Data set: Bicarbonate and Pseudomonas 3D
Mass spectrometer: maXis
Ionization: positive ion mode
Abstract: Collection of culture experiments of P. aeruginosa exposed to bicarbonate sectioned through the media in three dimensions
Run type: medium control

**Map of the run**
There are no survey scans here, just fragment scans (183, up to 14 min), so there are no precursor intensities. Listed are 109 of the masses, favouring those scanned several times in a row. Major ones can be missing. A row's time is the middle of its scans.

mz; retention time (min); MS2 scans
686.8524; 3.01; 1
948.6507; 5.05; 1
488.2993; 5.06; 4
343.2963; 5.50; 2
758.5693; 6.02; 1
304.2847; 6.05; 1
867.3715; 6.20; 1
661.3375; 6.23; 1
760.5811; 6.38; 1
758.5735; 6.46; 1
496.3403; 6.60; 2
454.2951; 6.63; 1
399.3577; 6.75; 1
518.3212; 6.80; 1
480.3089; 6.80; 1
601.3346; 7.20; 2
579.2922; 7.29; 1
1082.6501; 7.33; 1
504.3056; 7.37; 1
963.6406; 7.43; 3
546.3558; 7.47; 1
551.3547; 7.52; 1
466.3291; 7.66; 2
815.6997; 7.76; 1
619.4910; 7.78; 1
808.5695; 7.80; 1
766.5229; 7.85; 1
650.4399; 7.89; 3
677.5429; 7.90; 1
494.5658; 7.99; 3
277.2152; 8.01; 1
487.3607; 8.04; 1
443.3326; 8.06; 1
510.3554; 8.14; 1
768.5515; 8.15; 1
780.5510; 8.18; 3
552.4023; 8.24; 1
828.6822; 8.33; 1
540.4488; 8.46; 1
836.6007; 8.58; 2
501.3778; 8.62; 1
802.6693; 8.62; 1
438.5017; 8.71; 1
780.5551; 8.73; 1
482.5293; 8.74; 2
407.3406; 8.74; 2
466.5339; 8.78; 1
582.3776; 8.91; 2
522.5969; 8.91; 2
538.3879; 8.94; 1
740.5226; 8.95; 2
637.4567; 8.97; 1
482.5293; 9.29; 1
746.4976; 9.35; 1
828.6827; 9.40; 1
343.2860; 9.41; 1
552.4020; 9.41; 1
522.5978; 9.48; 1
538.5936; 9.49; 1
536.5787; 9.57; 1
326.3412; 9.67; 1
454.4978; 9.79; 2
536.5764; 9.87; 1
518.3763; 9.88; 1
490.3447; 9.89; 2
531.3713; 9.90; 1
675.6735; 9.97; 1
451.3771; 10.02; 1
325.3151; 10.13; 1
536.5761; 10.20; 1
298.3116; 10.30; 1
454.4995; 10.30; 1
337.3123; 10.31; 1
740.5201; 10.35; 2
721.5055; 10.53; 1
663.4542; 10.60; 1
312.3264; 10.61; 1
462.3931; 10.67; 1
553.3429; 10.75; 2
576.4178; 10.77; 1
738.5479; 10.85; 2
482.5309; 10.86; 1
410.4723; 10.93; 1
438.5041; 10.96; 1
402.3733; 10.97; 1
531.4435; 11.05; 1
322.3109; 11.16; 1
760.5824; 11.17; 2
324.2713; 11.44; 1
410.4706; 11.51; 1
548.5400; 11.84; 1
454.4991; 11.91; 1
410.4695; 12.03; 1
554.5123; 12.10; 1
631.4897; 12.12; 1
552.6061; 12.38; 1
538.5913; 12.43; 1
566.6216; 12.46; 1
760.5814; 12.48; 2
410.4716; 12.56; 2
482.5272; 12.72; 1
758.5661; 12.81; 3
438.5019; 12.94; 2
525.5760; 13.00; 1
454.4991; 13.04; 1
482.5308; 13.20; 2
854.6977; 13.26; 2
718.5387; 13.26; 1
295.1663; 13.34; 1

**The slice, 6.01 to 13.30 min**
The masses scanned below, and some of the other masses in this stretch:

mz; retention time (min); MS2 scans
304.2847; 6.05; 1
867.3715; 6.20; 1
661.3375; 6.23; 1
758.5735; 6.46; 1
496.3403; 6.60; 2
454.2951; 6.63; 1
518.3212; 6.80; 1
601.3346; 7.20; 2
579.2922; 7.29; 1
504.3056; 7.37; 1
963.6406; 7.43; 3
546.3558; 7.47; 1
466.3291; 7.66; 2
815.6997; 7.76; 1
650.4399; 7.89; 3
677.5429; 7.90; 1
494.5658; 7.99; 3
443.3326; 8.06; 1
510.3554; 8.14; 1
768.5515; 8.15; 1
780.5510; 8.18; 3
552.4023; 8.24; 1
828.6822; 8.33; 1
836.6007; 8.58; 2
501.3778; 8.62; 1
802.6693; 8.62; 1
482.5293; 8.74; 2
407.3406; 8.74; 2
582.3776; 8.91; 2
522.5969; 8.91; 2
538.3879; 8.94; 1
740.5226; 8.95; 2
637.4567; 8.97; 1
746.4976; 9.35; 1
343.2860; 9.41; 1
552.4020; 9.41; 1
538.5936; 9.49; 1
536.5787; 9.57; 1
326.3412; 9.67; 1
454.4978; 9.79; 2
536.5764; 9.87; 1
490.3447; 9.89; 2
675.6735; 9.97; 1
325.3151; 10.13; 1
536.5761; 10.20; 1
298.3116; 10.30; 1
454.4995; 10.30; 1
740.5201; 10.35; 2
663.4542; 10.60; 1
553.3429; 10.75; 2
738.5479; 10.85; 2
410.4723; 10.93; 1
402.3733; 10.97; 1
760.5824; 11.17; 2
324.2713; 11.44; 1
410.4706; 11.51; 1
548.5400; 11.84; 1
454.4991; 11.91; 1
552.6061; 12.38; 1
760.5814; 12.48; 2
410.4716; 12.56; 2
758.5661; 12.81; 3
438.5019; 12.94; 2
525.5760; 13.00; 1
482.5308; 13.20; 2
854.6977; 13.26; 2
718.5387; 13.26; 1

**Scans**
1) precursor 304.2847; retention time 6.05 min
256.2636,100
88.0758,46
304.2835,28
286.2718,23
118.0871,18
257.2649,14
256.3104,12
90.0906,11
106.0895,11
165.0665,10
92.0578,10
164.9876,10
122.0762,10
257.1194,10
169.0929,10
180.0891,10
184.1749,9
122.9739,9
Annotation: The ion is C17H38NO3+.
Fragment ions:
  m/z 88.0758 C4H10NO+
  m/z 90.0906 C4H12NO+
  m/z 118.0871 C5H12NO2+
  m/z 256.2636 C16H34NO+ (loss of CH4O2)
  m/z 286.2718 C17H36NO2+ (loss of H2O)
  m/z 304.2835 C17H38NO3+ (precursor)

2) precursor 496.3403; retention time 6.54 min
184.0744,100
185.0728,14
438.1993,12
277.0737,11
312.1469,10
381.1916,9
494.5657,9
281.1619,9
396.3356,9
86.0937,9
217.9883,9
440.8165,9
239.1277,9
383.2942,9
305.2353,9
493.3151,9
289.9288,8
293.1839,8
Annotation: The ion is C24H51NO7P+.
Fragment ions:
  m/z 239.1277 C13H19O4+

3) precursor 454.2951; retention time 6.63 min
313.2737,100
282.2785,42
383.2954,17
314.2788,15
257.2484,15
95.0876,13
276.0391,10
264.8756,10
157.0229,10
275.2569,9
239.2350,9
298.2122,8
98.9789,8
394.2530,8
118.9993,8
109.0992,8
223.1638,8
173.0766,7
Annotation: Fragments are those of a lysophosphatidylethanolamine. Mass fits LPE 16:0, C21H44NO7P, as [M+H]+.
Fragment ions:
  m/z 239.2350 C16H31O+
  m/z 257.2484 C16H33O2+
  m/z 275.2569 C16H35O3+
  m/z 282.2785 C18H36NO+
  m/z 298.2122 C13H33NO4P+
  m/z 313.2737 C19H37O3+

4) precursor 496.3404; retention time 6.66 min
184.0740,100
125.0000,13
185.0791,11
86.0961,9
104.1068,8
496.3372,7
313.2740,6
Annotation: [M+H]+ of LPC 16:0, C24H50NO7P (rule-based lipid annotation). Branching and the place of the chain on the backbone are not determined.
Fragment ions:
  m/z 86.0961 C5H12N+
  m/z 104.1068 C5H14NO+
  m/z 125.0000 C2H6O4P+
  m/z 313.2740 C19H37O3+
  m/z 496.3372 C24H51NO7P+ (precursor)

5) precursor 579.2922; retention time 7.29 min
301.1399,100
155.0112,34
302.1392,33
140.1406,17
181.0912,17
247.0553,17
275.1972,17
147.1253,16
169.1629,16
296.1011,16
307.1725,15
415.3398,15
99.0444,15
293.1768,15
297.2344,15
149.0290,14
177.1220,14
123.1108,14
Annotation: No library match. Formula: undetermined.

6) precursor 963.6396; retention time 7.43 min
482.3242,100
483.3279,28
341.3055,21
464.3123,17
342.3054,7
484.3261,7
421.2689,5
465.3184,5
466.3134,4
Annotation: The ion is C46H97N2O14P2+.

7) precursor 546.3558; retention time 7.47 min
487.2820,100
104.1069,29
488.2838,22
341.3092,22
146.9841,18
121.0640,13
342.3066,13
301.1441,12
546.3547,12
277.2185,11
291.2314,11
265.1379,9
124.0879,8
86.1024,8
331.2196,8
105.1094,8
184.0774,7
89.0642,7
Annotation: Likely the lipid LPC 18:0 (C26H54NO7P, [M+Na]+).
Fragment ions:
  m/z 104.1069 C5H14NO+
  m/z 121.0640 C8H9O+
  m/z 146.9841 C4H4O4P+
  m/z 291.2314 C19H31O2+
  m/z 341.3092 C24H39N+•
  m/z 487.2820 C23H45NaO7P+ (loss of C3H9N)
  m/z 546.3547 C26H54NNaO7P+ (precursor)

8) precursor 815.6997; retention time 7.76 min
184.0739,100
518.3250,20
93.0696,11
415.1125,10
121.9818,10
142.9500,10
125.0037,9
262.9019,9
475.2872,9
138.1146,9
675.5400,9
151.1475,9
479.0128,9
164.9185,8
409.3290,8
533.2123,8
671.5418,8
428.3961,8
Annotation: Lipid: SM 42:1;O2 (C47H95N2O6P, [M+H]+).
Fragment ions:
  m/z 93.0696 C7H9+
  m/z 151.1475 C11H19+
  m/z 675.5400 C37H76N2O6P+

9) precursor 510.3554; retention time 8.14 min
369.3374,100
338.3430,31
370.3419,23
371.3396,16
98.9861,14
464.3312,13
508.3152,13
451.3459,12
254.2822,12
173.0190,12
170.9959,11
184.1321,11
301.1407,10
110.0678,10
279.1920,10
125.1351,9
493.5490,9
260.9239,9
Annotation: LPE 20:0, C25H52NO7P, [M+H]+; lysophosphatidylethanolamine by its class-specific fragments.
Fragment ions:
  m/z 184.1321 C10H18NO2+
  m/z 254.2822 C17H36N+
  m/z 301.1407 C11H26O7P+
  m/z 338.3430 C22H44NO+
  m/z 369.3374 C23H45O3+

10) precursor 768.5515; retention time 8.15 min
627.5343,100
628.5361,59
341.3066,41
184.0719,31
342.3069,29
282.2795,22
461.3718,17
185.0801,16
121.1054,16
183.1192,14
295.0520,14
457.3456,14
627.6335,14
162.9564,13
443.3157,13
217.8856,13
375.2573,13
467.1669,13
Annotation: The ion is C43H79NO8P+.
Fragment ions:
  m/z 185.0801 C9H13O4+
  m/z 282.2795 C18H36NO+
  m/z 375.2573 C26H33NO+•
  m/z 457.3456 C26H50O4P+
  m/z 461.3718 C26H54O4P+
  m/z 627.5343 C41H71O4+

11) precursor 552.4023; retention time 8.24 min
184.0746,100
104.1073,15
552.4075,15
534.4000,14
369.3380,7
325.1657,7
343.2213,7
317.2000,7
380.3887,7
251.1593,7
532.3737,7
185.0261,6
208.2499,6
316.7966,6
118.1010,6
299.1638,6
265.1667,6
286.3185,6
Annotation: lysophosphatidylcholine; LPC 20:0; C28H58NO7P; [M+H]+.
Fragment ions:
  m/z 104.1073 C5H14NO+
  m/z 343.2213 C15H36O6P+
  m/z 380.3887 C25H50NO+
  m/z 552.4075 C28H59NO7P+ (precursor)

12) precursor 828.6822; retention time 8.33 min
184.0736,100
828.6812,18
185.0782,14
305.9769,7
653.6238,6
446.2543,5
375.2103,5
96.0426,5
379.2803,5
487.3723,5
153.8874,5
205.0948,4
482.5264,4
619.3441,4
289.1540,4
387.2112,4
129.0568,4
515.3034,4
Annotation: Lipid: PC O-40:2 (C48H94NO7P, [M+H]+).
Fragment ions:
  m/z 289.1540 C14H26O4P+
  m/z 482.5264 C32H68NO+
  m/z 653.6238 C45H81O2+
  m/z 828.6812 C48H95NO7P+ (precursor)

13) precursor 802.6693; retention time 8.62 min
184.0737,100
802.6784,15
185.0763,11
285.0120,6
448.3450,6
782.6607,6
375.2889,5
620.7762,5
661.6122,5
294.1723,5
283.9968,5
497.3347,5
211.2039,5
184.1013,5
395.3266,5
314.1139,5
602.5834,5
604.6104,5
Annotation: Level 3: PC O-38:1 | C46H92NO7P | [M+H]+.
Fragment ions:
  m/z 211.2039 C14H27O+
  m/z 375.2889 C24H39O3+
  m/z 395.3266 C21H48O4P+
  m/z 602.5834 C40H76NO2+
  m/z 661.6122 C43H81O4+

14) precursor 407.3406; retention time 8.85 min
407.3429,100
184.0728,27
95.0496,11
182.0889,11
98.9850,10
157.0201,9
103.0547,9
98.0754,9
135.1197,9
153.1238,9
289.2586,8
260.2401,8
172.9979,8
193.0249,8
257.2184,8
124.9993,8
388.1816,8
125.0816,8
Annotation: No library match. Formula: undetermined. By mass alone: 103.0547 C8H7+, 95.0496 C6H7O+.

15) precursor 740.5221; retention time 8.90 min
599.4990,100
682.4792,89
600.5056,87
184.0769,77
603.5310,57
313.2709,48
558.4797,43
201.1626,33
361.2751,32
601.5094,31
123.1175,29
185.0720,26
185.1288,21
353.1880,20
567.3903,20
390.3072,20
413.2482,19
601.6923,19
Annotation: The ion is C41H75NO8P+.
Fragment ions:
  m/z 123.1175 C9H15+
  m/z 201.1626 C15H21+
  m/z 313.2709 C19H37O3+
  m/z 361.2751 C23H37O3+
  m/z 599.4990 C39H67O4+
  m/z 603.5310 C39H71O4+
  m/z 682.4792 C38H69NO7P+ (loss of C3H6O)

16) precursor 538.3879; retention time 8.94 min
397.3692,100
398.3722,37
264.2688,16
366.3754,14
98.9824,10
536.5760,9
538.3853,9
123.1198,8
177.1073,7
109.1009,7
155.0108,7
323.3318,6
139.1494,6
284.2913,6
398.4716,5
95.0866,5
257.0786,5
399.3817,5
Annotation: Level 3: LPE 22:0 | C27H56NO7P | [M+H]+.
Fragment ions:
  m/z 95.0866 C7H11+
  m/z 109.1009 C8H13+
  m/z 155.0108 C3H8O5P+
  m/z 264.2688 C18H34N+
  m/z 323.3318 C22H43O+
  m/z 366.3754 C24H48NO+
  m/z 397.3692 C25H49O3+
  m/z 399.3817 C25H51O3+
  m/z 538.3853 C27H57NO7P+ (precursor)

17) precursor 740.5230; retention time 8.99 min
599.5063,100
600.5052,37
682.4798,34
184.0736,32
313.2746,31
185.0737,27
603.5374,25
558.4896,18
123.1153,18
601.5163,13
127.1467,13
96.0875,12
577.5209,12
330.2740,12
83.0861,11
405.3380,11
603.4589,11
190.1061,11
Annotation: The ion is C41H75NO8P+.
Fragment ions:
  m/z 83.0861 C6H11+
  m/z 123.1153 C9H15+
  m/z 127.1467 C9H19+
  m/z 190.1061 C8H16NO4+
  m/z 313.2746 C19H37O3+
  m/z 558.4896 C36H64NO3+
  m/z 599.5063 C39H67O4+
  m/z 601.5163 C39H69O4+
  m/z 603.5374 C39H71O4+
  m/z 682.4798 C38H69NO7P+ (loss of C3H6O)

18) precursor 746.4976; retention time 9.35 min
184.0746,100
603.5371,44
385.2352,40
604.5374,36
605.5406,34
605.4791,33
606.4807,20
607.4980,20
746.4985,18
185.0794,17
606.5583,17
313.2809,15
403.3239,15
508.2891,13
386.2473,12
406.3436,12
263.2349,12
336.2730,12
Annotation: Tentative composition C39H73NO10P+.
Fragment ions:
  m/z 263.2349 C18H31O+
  m/z 336.2730 C17H38NO5+
  m/z 403.3239 C29H41N+•
  m/z 605.4791 C37H65O6+
  m/z 605.5406 C38H71NO4+•
  m/z 606.4807 C33H69NO6P+
  m/z 746.4985 C39H73NO10P+ (precursor)

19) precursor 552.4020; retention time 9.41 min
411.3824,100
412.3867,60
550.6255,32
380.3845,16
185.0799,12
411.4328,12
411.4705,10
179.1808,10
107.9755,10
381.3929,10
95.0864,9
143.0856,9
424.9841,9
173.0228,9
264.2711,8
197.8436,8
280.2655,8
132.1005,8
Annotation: [M+H]+ of LPE 23:0, C28H58NO7P (rule-based lipid annotation).
Fragment ions:
  m/z 95.0864 C7H11+
  m/z 132.1005 C6H14NO2+
  m/z 143.0856 C11H11+
  m/z 185.0799 C9H13O4+
  m/z 411.3824 C26H51O3+

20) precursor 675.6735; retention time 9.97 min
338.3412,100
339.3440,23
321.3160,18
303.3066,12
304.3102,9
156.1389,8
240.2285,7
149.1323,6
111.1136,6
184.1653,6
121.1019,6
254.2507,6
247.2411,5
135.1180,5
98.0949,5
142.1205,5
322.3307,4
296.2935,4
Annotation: The ion is C44H87N2O2+.
Fragment ions:
  m/z 121.1019 C9H13+
  m/z 149.1323 C11H17+
  m/z 156.1389 C9H18NO+
  m/z 247.2411 C18H31+
  m/z 296.2935 C19H38NO+
  m/z 321.3160 C22H41O+
  m/z 338.3412 C22H44NO+

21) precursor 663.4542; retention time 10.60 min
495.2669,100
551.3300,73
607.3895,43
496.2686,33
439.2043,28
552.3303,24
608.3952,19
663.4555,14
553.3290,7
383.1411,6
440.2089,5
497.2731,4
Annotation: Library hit: Tris(2,4-di-tert-butylphenyl)phosphate; C42H63O4P; [M+H]+; c1(C(C)(C)C)ccc(OP(=O)(Oc2ccc(C(C)(C)C)cc2C(C)(C)C)Oc2ccc(C(C)(C)C)cc2C(C)(C)C)c(C(C)(C)C)c1.
Fragment ions:
  m/z 383.1411 C22H24O4P+
  m/z 439.2043 C26H32O4P+
  m/z 495.2669 C30H40O4P+
  m/z 551.3300 C34H48O4P+
  m/z 607.3895 C38H56O4P+ (loss of C4H8)
  m/z 663.4555 C42H64O4P+ (precursor)

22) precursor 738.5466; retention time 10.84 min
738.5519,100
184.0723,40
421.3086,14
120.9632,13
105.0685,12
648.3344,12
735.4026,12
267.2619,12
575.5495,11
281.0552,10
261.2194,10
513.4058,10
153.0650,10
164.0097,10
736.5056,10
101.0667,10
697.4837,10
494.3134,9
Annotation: Lipid: PC O-34:5 (C42H76NO7P, [M+H]+).
Fragment ions:
  m/z 105.0685 C8H9+
  m/z 164.0097 C4H7NO4P+
  m/z 261.2194 C18H29O+
  m/z 281.0552 C13H14O5P+
  m/z 421.3086 C22H46O5P+
  m/z 513.4058 C30H58O4P+

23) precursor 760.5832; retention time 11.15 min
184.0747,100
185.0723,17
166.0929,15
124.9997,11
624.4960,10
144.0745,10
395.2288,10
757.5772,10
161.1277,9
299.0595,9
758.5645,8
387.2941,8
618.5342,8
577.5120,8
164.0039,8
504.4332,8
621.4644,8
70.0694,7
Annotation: phosphatidylcholine; PC 34:1; C42H82NO8P; [M+H]+.
Fragment ions:
  m/z 124.9997 C2H6O4P+

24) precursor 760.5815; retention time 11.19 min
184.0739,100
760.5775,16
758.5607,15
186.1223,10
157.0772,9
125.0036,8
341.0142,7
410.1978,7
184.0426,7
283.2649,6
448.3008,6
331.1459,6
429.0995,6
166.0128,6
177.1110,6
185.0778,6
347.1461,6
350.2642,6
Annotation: Lipid: PC 34:1 (C42H82NO8P, [M+H]+). Sum composition; the individual chains are not resolved.
Fragment ions:
  m/z 166.0128 C7H4NO4+
  m/z 283.2649 C18H35O2+
  m/z 760.5775 C42H83NO8P+ (precursor)

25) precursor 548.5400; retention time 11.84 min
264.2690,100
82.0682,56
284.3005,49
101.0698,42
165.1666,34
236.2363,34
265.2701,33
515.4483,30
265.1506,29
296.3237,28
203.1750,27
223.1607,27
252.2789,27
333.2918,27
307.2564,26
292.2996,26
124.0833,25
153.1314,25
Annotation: Cer 36:1;O2, C36H71NO3, [M+H-H2O]+; ceramide by its class-specific fragments.
Fragment ions:
  m/z 236.2363 C16H30N+
  m/z 264.2690 C18H34N+
  m/z 292.2996 C20H38N+

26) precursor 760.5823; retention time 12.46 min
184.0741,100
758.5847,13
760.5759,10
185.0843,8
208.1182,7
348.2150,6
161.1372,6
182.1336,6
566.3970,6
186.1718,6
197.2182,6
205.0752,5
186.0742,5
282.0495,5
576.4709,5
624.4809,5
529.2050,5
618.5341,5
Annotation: Fragments are those of a phosphatidylcholine. Mass fits PC 34:1, C42H82NO8P, as [M+H]+.
Fragment ions:
  m/z 208.1182 C8H18NO5+
  m/z 348.2150 C20H30NO4+
  m/z 576.4709 C32H67NO5P+
  m/z 760.5759 C42H83NO8P+ (precursor)

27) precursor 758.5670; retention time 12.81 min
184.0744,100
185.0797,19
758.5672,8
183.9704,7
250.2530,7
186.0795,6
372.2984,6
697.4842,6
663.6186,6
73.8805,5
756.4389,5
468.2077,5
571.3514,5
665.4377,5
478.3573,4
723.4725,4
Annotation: PC 34:2, C42H80NO8P, [M+H]+; phosphatidylcholine by its class-specific fragments. Sum composition; the individual chains are not resolved.
Fragment ions:
  m/z 250.2530 C17H32N+
  m/z 758.5672 C42H81NO8P+ (precursor)

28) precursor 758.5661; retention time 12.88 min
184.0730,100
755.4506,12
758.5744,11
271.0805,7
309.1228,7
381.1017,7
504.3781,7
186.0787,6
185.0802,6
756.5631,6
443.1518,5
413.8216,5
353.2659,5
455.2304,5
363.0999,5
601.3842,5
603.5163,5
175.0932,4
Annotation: PC 34:2, C42H80NO8P, [M+H]+; phosphatidylcholine by its class-specific fragments.
Fragment ions:
  m/z 185.0802 C9H13O4+
  m/z 309.1228 C16H22O4P+
  m/z 353.2659 C21H37O4+
  m/z 504.3781 C27H55NO5P+
  m/z 601.3842 C32H58O8P+
  m/z 758.5744 C42H81NO8P+ (precursor)

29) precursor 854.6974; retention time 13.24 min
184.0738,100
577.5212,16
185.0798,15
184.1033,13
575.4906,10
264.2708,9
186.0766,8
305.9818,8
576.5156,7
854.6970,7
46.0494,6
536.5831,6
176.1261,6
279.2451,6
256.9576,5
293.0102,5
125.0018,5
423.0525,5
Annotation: Level 3: PC O-42:3 | C50H96NO7P | [M+H]+.
Fragment ions:
  m/z 577.5212 C37H69O4+
  m/z 854.6970 C50H97NO7P+ (precursor)

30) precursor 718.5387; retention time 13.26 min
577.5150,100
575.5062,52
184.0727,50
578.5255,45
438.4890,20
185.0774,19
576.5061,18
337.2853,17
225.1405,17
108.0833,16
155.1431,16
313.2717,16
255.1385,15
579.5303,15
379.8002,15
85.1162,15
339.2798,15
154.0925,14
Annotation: The ion is C39H77NO8P+.
Fragment ions:
  m/z 155.1431 C10H19O+
  m/z 255.1385 C17H19O2+
  m/z 313.2717 C19H37O3+
  m/z 337.2853 C18H42O3P+
  m/z 575.5062 C37H67O4+
  m/z 576.5061 C33H71NO4P+
  m/z 577.5150 C37H69O4+
  m/z 578.5255 C33H73NO4P+

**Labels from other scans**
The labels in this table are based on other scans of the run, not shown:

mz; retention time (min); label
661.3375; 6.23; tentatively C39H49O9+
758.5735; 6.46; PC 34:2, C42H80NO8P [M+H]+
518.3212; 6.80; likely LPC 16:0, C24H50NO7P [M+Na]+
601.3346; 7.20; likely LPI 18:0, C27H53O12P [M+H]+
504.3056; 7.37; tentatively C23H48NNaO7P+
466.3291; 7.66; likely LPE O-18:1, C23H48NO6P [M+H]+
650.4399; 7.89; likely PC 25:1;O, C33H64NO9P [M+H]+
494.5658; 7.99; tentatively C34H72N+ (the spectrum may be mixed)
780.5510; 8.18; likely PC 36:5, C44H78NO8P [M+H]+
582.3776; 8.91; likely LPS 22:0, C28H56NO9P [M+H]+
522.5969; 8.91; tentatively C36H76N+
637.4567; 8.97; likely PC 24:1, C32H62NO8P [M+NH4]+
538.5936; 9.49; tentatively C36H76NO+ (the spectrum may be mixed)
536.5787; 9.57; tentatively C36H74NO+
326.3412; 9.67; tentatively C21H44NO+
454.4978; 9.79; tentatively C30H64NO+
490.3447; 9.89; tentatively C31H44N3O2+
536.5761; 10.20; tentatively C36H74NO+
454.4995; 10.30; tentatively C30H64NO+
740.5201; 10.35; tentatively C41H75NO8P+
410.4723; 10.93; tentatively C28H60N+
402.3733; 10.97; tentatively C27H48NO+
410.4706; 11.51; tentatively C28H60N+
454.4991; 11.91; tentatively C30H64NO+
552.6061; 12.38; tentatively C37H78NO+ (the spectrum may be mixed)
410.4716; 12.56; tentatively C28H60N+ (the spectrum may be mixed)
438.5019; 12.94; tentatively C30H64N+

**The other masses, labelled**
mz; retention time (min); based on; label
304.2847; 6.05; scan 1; C17H38NO3+
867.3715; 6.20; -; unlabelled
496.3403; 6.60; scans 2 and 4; LPC 16:0, C24H50NO7P [M+H]+
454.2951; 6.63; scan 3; LPE 16:0, C21H44NO7P [M+H]+
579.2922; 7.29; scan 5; unlabelled
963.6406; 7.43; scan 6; C46H97N2O14P2+
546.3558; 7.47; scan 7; likely LPC 18:0, C26H54NO7P [M+Na]+
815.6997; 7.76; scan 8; SM 42:1;O2, C47H95N2O6P [M+H]+
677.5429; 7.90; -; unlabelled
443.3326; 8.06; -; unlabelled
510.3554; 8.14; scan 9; LPE 20:0, C25H52NO7P [M+H]+
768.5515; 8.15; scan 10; C43H79NO8P+
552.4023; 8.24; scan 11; LPC 20:0, C28H58NO7P [M+H]+
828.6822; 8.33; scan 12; PC O-40:2, C48H94NO7P [M+H]+
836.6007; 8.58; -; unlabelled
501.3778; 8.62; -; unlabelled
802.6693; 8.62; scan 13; PC O-38:1, C46H92NO7P [M+H]+
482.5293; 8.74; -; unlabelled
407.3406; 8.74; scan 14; unlabelled
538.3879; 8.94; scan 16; LPE 22:0, C27H56NO7P [M+H]+
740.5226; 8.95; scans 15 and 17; C41H75NO8P+
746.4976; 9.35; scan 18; tentatively C39H73NO10P+
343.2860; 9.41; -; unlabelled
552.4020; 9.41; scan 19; LPE 23:0, C28H58NO7P [M+H]+
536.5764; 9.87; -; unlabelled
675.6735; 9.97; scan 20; C44H87N2O2+
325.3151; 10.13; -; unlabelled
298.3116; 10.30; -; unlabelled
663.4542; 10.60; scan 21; putatively Tris(2,4-di-tert-butylphenyl)phosphate, C42H63O4P [M+H]+, usually a lab contaminant
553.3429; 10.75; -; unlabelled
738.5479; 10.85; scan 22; PC O-34:5, C42H76NO7P [M+H]+
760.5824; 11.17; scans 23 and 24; PC 34:1, C42H82NO8P [M+H]+
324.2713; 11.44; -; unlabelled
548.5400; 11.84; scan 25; Cer 36:1;O2, C36H71NO3 [M+H-H2O]+
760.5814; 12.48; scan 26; PC 34:1, C42H82NO8P [M+H]+
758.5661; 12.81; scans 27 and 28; PC 34:2, C42H80NO8P [M+H]+
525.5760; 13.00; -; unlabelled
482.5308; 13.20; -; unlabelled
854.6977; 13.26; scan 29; PC O-42:3, C50H96NO7P [M+H]+
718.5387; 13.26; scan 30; C39H77NO8P+